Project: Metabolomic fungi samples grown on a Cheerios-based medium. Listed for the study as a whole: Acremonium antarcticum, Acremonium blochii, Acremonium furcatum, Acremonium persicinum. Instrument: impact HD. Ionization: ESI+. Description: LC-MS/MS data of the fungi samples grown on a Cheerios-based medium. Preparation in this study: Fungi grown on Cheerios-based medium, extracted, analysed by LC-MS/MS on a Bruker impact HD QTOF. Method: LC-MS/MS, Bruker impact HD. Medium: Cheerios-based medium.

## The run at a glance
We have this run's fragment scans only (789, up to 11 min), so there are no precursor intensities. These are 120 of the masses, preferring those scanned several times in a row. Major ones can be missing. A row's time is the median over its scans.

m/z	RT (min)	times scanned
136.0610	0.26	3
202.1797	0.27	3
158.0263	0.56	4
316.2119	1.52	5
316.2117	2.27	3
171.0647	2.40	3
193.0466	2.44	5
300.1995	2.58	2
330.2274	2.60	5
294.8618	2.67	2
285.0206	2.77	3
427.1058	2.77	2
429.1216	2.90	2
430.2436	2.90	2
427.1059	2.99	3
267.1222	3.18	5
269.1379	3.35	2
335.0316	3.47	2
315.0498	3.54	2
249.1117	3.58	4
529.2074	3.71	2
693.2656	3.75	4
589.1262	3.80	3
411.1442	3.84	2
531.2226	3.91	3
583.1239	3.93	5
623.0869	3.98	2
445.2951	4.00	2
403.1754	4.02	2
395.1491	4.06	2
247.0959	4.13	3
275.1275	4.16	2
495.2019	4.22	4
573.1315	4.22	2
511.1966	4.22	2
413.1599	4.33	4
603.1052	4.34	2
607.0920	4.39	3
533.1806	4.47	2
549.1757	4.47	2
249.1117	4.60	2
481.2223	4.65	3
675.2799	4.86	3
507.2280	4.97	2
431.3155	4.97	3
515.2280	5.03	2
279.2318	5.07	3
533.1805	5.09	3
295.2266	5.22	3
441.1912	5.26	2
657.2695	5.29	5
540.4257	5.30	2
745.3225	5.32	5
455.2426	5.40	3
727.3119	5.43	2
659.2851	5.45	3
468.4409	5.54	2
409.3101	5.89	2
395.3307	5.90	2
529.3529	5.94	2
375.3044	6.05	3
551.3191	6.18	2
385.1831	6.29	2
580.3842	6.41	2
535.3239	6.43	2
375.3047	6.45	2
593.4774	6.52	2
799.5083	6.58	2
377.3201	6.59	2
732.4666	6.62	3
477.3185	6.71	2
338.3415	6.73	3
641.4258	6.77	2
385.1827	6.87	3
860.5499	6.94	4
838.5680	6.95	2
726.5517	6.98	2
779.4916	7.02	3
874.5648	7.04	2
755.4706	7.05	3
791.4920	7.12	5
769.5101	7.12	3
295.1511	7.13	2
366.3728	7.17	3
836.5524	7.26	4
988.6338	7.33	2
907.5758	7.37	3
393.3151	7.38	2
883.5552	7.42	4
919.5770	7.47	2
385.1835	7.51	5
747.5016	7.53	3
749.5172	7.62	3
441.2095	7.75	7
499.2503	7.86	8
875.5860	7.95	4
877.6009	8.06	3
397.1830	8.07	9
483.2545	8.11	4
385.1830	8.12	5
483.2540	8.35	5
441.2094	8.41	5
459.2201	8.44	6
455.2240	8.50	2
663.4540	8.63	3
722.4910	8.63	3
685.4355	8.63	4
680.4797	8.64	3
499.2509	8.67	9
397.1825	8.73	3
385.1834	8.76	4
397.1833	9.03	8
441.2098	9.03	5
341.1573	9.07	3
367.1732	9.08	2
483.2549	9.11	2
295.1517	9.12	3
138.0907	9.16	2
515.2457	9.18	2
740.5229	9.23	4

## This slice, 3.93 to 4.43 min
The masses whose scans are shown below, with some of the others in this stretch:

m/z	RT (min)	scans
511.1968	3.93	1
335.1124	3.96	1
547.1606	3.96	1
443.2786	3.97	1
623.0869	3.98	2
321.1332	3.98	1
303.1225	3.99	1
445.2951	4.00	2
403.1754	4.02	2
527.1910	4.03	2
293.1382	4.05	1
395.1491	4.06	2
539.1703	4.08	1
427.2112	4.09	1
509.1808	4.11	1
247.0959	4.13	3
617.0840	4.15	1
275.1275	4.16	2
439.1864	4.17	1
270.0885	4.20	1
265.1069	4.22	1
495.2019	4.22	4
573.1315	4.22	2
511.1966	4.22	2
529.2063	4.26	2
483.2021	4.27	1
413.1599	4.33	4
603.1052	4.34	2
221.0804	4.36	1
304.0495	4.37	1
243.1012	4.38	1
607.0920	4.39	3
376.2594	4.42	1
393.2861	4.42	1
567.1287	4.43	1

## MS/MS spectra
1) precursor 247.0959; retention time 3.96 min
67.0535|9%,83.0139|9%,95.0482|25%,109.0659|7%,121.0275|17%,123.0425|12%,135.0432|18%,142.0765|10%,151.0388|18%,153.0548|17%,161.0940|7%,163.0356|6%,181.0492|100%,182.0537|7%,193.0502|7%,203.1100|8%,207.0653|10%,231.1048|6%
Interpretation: Ion formula C14H15O4+; adduct and structure open. Estimated probability 0.99.
Assigned peaks: 207.0653 C11H11O4+ loss of C3H4 | 181.0492 C9H9O4+ loss of C5H6 | 153.0548 C8H9O3+ loss of C6H6O | 151.0388 C8H7O3+ loss of C6H8O | 135.0432 C8H7O2+ | 121.0275 C7H5O2+ | 95.0482 C6H7O+ | 67.0535 C5H7+

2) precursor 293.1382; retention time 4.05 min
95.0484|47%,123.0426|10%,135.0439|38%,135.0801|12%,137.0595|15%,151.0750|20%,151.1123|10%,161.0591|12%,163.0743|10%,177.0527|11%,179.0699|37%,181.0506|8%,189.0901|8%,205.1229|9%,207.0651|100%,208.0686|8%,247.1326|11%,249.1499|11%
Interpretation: C16H21O5+; most likely C16H20O5 as [M+H]+. No structure assigned. Estimated probability 0.82.
Assigned peaks: 247.1326 C15H19O3+ loss of CH2O2 | 207.0651 C11H11O4+ loss of C5H10O | 189.0901 C12H13O2+ | 179.0699 C10H11O3+ | 163.0743 C10H11O2+ | 161.0591 C10H9O2+ | 151.0750 C9H11O2+ | 135.0801 C9H11O+ | 135.0439 C8H7O2+ | 95.0484 C6H7O+

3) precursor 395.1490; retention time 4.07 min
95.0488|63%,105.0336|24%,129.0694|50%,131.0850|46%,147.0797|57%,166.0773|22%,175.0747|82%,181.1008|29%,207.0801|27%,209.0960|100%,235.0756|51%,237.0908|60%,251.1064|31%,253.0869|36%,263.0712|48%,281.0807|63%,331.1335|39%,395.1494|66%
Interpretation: Tentative composition C23H23O6+. Estimated probability 0.81.
Assigned peaks: 395.1494 precursor | 281.0807 C17H13O4+ | 251.1064 C17H15O2+ | 237.0908 C16H13O2+ | 209.0960 C15H13O+ | 207.0801 C15H11O+ | 181.1008 C14H13+ | 175.0747 C11H11O2+ | 166.0773 C13H10+• | 147.0797 C10H11O+ | 131.0850 C10H11+ | 129.0694 C10H9+ | 105.0336 C7H5O+ | 95.0488 C6H7O+

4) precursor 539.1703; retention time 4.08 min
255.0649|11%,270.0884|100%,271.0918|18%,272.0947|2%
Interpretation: Tentative composition C32H27O8+. Estimated probability 0.63. Class: Phenanthrenes and derivatives.
Assigned peaks: 270.0884 C16H14O4+• | 255.0649 C15H11O4+

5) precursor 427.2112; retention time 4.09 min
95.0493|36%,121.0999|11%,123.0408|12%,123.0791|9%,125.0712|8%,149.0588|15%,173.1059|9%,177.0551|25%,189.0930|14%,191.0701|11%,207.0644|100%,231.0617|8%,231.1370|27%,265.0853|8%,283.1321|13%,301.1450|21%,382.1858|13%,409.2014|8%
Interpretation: Ion formula C25H31O6+; adduct and structure open. Estimated probability 0.90.
Assigned peaks: 283.1321 C18H19O3+ | 265.0853 C17H13O3+ | 231.1370 C15H19O2+ | 207.0644 C11H11O4+ | 191.0701 C11H11O3+ | 149.0588 C9H9O2+ | 121.0999 C9H13+ | 95.0493 C6H7O+

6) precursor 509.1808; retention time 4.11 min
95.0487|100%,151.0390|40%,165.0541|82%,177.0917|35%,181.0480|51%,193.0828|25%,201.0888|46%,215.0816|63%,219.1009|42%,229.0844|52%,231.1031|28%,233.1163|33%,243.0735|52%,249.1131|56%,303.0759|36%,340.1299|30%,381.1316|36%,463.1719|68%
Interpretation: Neutral losses: CH2O2 to 463.1719. Small ions: 95.0487 C6H7O+. Formula: undetermined. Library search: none.

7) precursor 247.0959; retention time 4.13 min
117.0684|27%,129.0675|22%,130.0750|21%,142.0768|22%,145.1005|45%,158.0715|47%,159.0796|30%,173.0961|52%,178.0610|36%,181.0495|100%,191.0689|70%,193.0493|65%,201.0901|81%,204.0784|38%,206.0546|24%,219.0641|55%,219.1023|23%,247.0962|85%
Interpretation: Ion formula C14H15O4+; adduct and structure open. Estimated probability 1.00.
Assigned peaks: 247.0962 precursor | 219.0641 C12H11O4+ loss of C2H4 | 201.0901 C13H13O2+ loss of CH2O2 | 193.0493 C10H9O4+ loss of C4H6 | 191.0689 C11H11O3+ loss of C3H4O | 181.0495 C9H9O4+ loss of C5H6 | 178.0610 C10H10O3+• | 173.0961 C12H13O+ loss of C2H2O3 | 159.0796 C11H11O+ loss of C3H4O3 | 158.0715 C11H10O+• | 145.1005 C11H13+ | 142.0768 C11H10+• | 117.0684 C9H9+

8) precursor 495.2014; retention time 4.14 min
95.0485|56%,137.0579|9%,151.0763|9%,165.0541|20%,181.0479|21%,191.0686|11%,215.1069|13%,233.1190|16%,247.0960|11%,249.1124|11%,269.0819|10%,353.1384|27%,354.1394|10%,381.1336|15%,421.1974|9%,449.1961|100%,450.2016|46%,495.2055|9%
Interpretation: Neutral losses: CH2O2 to 449.1961. Formula: undetermined. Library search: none.

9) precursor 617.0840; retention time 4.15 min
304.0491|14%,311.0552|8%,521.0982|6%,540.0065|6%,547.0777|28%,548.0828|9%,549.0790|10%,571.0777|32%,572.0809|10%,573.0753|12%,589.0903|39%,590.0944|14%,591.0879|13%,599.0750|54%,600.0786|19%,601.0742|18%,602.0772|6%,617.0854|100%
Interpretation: Level 4: C18H21FN4O19 | [M+H]+.
Assigned peaks: 617.0854 precursor | 599.0750 C18H20FN4O18+ loss of H2O | 589.0903 C17H22FN4O18+ loss of CO | 573.0753 C16H21N4O19+ loss of C2HF | 571.0777 C17H20FN4O17+ loss of CH2O2 | 549.0790 C14H21N4O19+ loss of C4HF

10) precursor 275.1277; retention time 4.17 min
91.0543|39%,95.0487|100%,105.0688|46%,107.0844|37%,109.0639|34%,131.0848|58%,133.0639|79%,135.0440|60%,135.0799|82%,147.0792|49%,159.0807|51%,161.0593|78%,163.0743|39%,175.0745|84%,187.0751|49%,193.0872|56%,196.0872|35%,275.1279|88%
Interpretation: Ion formula C16H19O4+; adduct and structure open. Estimated probability 1.00.
Assigned peaks: 275.1279 precursor | 196.0872 C14H12O+• | 187.0751 C12H11O2+ loss of C4H8O2 | 175.0745 C11H11O2+ | 163.0743 C10H11O2+ | 161.0593 C10H9O2+ | 159.0807 C11H11O+ | 147.0792 C10H11O+ | 135.0799 C9H11O+ | 135.0440 C8H7O2+ | 133.0639 C9H9O+ | 131.0848 C10H11+ | 109.0639 C7H9O+ | 107.0844 C8H11+ | 105.0688 C8H9+ | 95.0487 C6H7O+ | 91.0543 C7H7+

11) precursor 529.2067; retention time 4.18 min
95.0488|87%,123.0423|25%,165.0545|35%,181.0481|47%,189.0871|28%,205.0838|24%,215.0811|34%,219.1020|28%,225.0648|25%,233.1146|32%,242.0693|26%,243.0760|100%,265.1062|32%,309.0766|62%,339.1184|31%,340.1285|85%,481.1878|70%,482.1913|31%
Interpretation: Ion formula C28H33O10+; adduct and structure open. A better scan would help confirm this.

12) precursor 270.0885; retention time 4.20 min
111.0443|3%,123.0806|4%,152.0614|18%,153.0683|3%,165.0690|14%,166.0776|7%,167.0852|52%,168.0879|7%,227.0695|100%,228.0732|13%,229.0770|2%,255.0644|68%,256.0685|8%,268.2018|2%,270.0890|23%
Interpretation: Ranked ion formulas (unconfirmed): C12H17NO4P+ 0.60. The first would be C12H16NO4P as [M+H]+. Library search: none.

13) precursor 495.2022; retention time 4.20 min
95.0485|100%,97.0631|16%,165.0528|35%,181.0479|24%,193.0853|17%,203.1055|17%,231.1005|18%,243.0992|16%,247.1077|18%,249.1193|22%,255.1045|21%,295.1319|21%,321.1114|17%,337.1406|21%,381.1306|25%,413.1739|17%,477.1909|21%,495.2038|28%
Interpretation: Neutral losses: H2O to 477.1909. Formula: undetermined. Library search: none.

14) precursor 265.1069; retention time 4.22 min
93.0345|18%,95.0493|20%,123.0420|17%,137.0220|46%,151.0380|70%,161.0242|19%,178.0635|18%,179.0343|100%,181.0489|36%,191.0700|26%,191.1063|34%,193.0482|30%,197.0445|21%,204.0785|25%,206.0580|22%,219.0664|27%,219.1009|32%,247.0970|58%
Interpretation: C14H17O5+; most likely C14H16O5 as [M+H]+. No structure assigned. Estimated probability 0.95.
Assigned peaks: 219.1009 C13H15O3+ loss of CH2O2 | 197.0445 C9H9O5+ loss of C5H8 | 193.0482 C10H9O4+ loss of C4H8O | 191.1063 C12H15O2+ loss of C2H2O3 | 191.0700 C11H11O3+ loss of C3H6O2 | 181.0489 C9H9O4+ loss of C5H8O | 151.0380 C8H7O3+ | 137.0220 C7H5O3+ | 95.0493 C6H7O+

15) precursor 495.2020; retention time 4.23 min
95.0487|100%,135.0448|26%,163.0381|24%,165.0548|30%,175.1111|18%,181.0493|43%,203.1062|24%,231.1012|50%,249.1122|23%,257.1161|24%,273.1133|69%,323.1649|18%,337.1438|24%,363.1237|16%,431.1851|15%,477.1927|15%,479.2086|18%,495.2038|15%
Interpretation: Neutral losses: CH2O2 + H2O to 431.1851. Formula: undetermined. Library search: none.

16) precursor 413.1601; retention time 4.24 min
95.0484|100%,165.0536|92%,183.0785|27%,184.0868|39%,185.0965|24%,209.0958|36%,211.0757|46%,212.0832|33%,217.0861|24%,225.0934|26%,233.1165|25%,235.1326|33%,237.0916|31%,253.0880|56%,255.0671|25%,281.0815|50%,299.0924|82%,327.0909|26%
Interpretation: Tentative composition C23H25O7+. A better scan would help confirm this.

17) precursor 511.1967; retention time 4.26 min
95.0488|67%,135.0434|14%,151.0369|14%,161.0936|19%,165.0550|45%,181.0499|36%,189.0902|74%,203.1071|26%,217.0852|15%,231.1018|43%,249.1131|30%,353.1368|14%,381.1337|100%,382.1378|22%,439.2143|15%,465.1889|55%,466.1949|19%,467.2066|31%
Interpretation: Tentative composition C28H31O9+. A better scan would help confirm this.

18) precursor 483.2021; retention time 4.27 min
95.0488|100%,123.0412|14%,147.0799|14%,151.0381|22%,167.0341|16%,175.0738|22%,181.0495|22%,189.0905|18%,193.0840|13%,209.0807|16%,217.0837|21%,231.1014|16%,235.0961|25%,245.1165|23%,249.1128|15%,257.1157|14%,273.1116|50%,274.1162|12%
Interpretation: Small ions: 95.0488 C6H7O+. Ranked ion formulas (unconfirmed): C28H27N4O4+ 0.10. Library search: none.

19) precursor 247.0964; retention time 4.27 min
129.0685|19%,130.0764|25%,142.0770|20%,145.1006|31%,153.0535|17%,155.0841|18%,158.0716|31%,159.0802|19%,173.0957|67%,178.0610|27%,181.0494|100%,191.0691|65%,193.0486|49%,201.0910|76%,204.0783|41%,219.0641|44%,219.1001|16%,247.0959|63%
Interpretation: Ion formula C14H15O4+; adduct and structure open. Estimated probability 1.00.
Assigned peaks: 247.0959 precursor | 219.1001 C13H15O3+ loss of CO | 219.0641 C12H11O4+ loss of C2H4 | 201.0910 C13H13O2+ loss of CH2O2 | 193.0486 C10H9O4+ loss of C4H6 | 191.0691 C11H11O3+ loss of C3H4O | 181.0494 C9H9O4+ loss of C5H6 | 178.0610 C10H10O3+• | 173.0957 C12H13O+ loss of C2H2O3 | 159.0802 C11H11O+ loss of C3H4O3 | 158.0716 C11H10O+• | 155.0841 C12H11+ loss of C2H4O4 | 153.0535 C8H9O3+ loss of C6H6O | 145.1006 C11H13+ | 142.0770 C11H10+• | 130.0764 C10H10+• | 129.0685 C10H9+

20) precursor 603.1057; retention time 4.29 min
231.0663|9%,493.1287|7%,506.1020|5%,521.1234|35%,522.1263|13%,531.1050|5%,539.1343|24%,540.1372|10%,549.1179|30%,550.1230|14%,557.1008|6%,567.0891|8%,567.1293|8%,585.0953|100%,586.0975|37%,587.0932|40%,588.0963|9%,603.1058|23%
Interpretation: Ion formula C32H24ClO10+; adduct and structure open. A better scan would help confirm this.

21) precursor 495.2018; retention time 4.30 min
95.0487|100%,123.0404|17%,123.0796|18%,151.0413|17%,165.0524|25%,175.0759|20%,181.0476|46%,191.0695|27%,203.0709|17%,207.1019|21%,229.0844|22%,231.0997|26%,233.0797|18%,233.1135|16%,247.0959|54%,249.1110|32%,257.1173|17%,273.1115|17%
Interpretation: Small ions: 95.0487 C6H7O+. Formula: undetermined. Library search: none.

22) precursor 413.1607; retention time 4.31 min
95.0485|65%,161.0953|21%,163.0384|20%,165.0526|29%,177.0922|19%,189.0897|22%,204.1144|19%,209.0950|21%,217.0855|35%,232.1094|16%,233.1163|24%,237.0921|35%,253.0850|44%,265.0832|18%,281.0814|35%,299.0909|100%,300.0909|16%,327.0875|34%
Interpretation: Ion formula C23H25O7+; adduct and structure open. A better scan would help confirm this. Estimated probability 0.97.
Assigned peaks: 299.0909 C17H15O5+ | 253.0850 C16H13O3+ | 233.1163 C14H17O3+ | 232.1094 C14H16O3+• | 217.0855 C13H13O3+ | 209.0950 C15H13O+ | 204.1144 C13H16O2+• | 189.0897 C12H13O2+ | 163.0384 C9H7O3+ | 161.0953 C11H13O+ | 95.0485 C6H7O+

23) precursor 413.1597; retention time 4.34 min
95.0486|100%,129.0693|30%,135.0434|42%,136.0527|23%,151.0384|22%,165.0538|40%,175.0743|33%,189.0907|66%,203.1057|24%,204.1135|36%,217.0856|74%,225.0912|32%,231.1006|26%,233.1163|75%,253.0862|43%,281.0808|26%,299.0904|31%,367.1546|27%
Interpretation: Ion formula C23H25O7+; adduct and structure open. Estimated probability 1.00.
Assigned peaks: 299.0904 C17H15O5+ | 281.0808 C17H13O4+ | 233.1163 C14H17O3+ | 231.1006 C14H15O3+ | 217.0856 C13H13O3+ | 204.1135 C13H16O2+• | 203.1057 C13H15O2+ | 189.0907 C12H13O2+ | 175.0743 C11H11O2+ | 165.0538 C9H9O3+ | 151.0384 C8H7O3+ | 135.0434 C8H7O2+ | 129.0693 C10H9+ | 95.0486 C6H7O+

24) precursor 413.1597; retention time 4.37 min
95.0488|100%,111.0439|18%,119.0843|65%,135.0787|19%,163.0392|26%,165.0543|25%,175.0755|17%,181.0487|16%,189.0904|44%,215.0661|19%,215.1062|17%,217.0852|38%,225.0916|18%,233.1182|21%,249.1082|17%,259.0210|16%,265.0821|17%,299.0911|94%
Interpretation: Tentative composition C23H25O7+. Estimated probability 0.61.
Assigned peaks: 299.0911 C17H15O5+ | 217.0852 C13H13O3+ | 215.1062 C14H15O2+ | 189.0904 C12H13O2+ | 181.0487 C9H9O4+ | 175.0755 C11H11O2+ | 165.0543 C9H9O3+ | 163.0392 C9H7O3+ | 119.0843 C9H11+ | 111.0439 C6H7O2+ | 95.0488 C6H7O+

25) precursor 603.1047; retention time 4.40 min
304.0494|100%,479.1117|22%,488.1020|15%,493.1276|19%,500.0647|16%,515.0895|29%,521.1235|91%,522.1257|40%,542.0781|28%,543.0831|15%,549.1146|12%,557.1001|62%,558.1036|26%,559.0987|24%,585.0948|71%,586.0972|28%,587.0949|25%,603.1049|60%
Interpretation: C32H24ClO10+; most likely C32H23ClO10 as [M+H]+. No structure assigned. Estimated probability 0.95.
Assigned peaks: 603.1049 precursor | 585.0948 C32H22ClO9+ loss of H2O | 557.1001 C31H22ClO8+ loss of CH2O2 | 549.1146 C32H21O9+ | 543.0831 C30H20ClO8+ loss of C2H4O2 | 521.1235 C31H21O8+ loss of CH3ClO2 | 515.0895 C29H20ClO7+ loss of C3H4O3 | 500.0647 C28H17ClO7+• | 493.1276 C30H21O7+ | 488.1020 C28H21ClO6+• | 479.1117 C29H19O7+

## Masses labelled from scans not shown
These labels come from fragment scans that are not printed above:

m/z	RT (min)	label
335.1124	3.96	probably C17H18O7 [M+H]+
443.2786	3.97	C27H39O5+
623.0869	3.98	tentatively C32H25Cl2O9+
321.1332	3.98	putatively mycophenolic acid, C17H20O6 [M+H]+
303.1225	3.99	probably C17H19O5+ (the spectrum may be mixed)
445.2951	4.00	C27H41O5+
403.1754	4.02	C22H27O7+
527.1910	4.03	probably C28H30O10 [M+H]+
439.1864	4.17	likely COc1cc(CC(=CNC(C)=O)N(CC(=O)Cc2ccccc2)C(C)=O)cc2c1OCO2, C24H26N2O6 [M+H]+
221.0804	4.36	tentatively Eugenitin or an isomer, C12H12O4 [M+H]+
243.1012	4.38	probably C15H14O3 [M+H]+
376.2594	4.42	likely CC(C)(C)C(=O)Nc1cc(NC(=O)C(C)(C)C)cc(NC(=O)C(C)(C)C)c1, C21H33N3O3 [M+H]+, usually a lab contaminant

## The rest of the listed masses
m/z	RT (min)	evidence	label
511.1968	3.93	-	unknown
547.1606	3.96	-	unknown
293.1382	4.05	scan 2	probably C16H20O5 [M+H]+
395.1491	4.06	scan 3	tentatively C23H23O6+
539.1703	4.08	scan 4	tentatively C32H27O8+
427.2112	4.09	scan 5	C25H31O6+
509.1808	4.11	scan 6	unknown
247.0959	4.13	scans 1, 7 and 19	C14H15O4+
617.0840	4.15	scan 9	probably C18H21FN4O19 [M+H]+
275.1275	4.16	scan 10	C16H19O4+
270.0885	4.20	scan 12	unknown
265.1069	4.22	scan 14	probably C14H16O5 [M+H]+
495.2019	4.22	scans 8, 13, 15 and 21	unknown
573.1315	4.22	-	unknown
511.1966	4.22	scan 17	tentatively C28H31O9+
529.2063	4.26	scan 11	probably C28H33O10+
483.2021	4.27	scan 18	unknown
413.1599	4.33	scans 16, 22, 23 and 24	tentatively C23H25O7+
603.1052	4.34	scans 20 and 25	probably C32H23ClO10 [M+H]+
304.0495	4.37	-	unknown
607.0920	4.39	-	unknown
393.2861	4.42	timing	probably [M+NH4]+ of the molecule that gives 376.2594 (C21H33N3O3), usually a lab contaminant
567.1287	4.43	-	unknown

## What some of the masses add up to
- At 4.42 min, 2 masses probably come from one molecule, likely CC(C)(C)C(=O)Nc1cc(NC(=O)C(C)(C)C)cc(NC(=O)C(C)(C)C)c1 (C21H33N3O3), usually a lab contaminant: 376.2594 [M+H]+ and 393.2861 [M+NH4]+.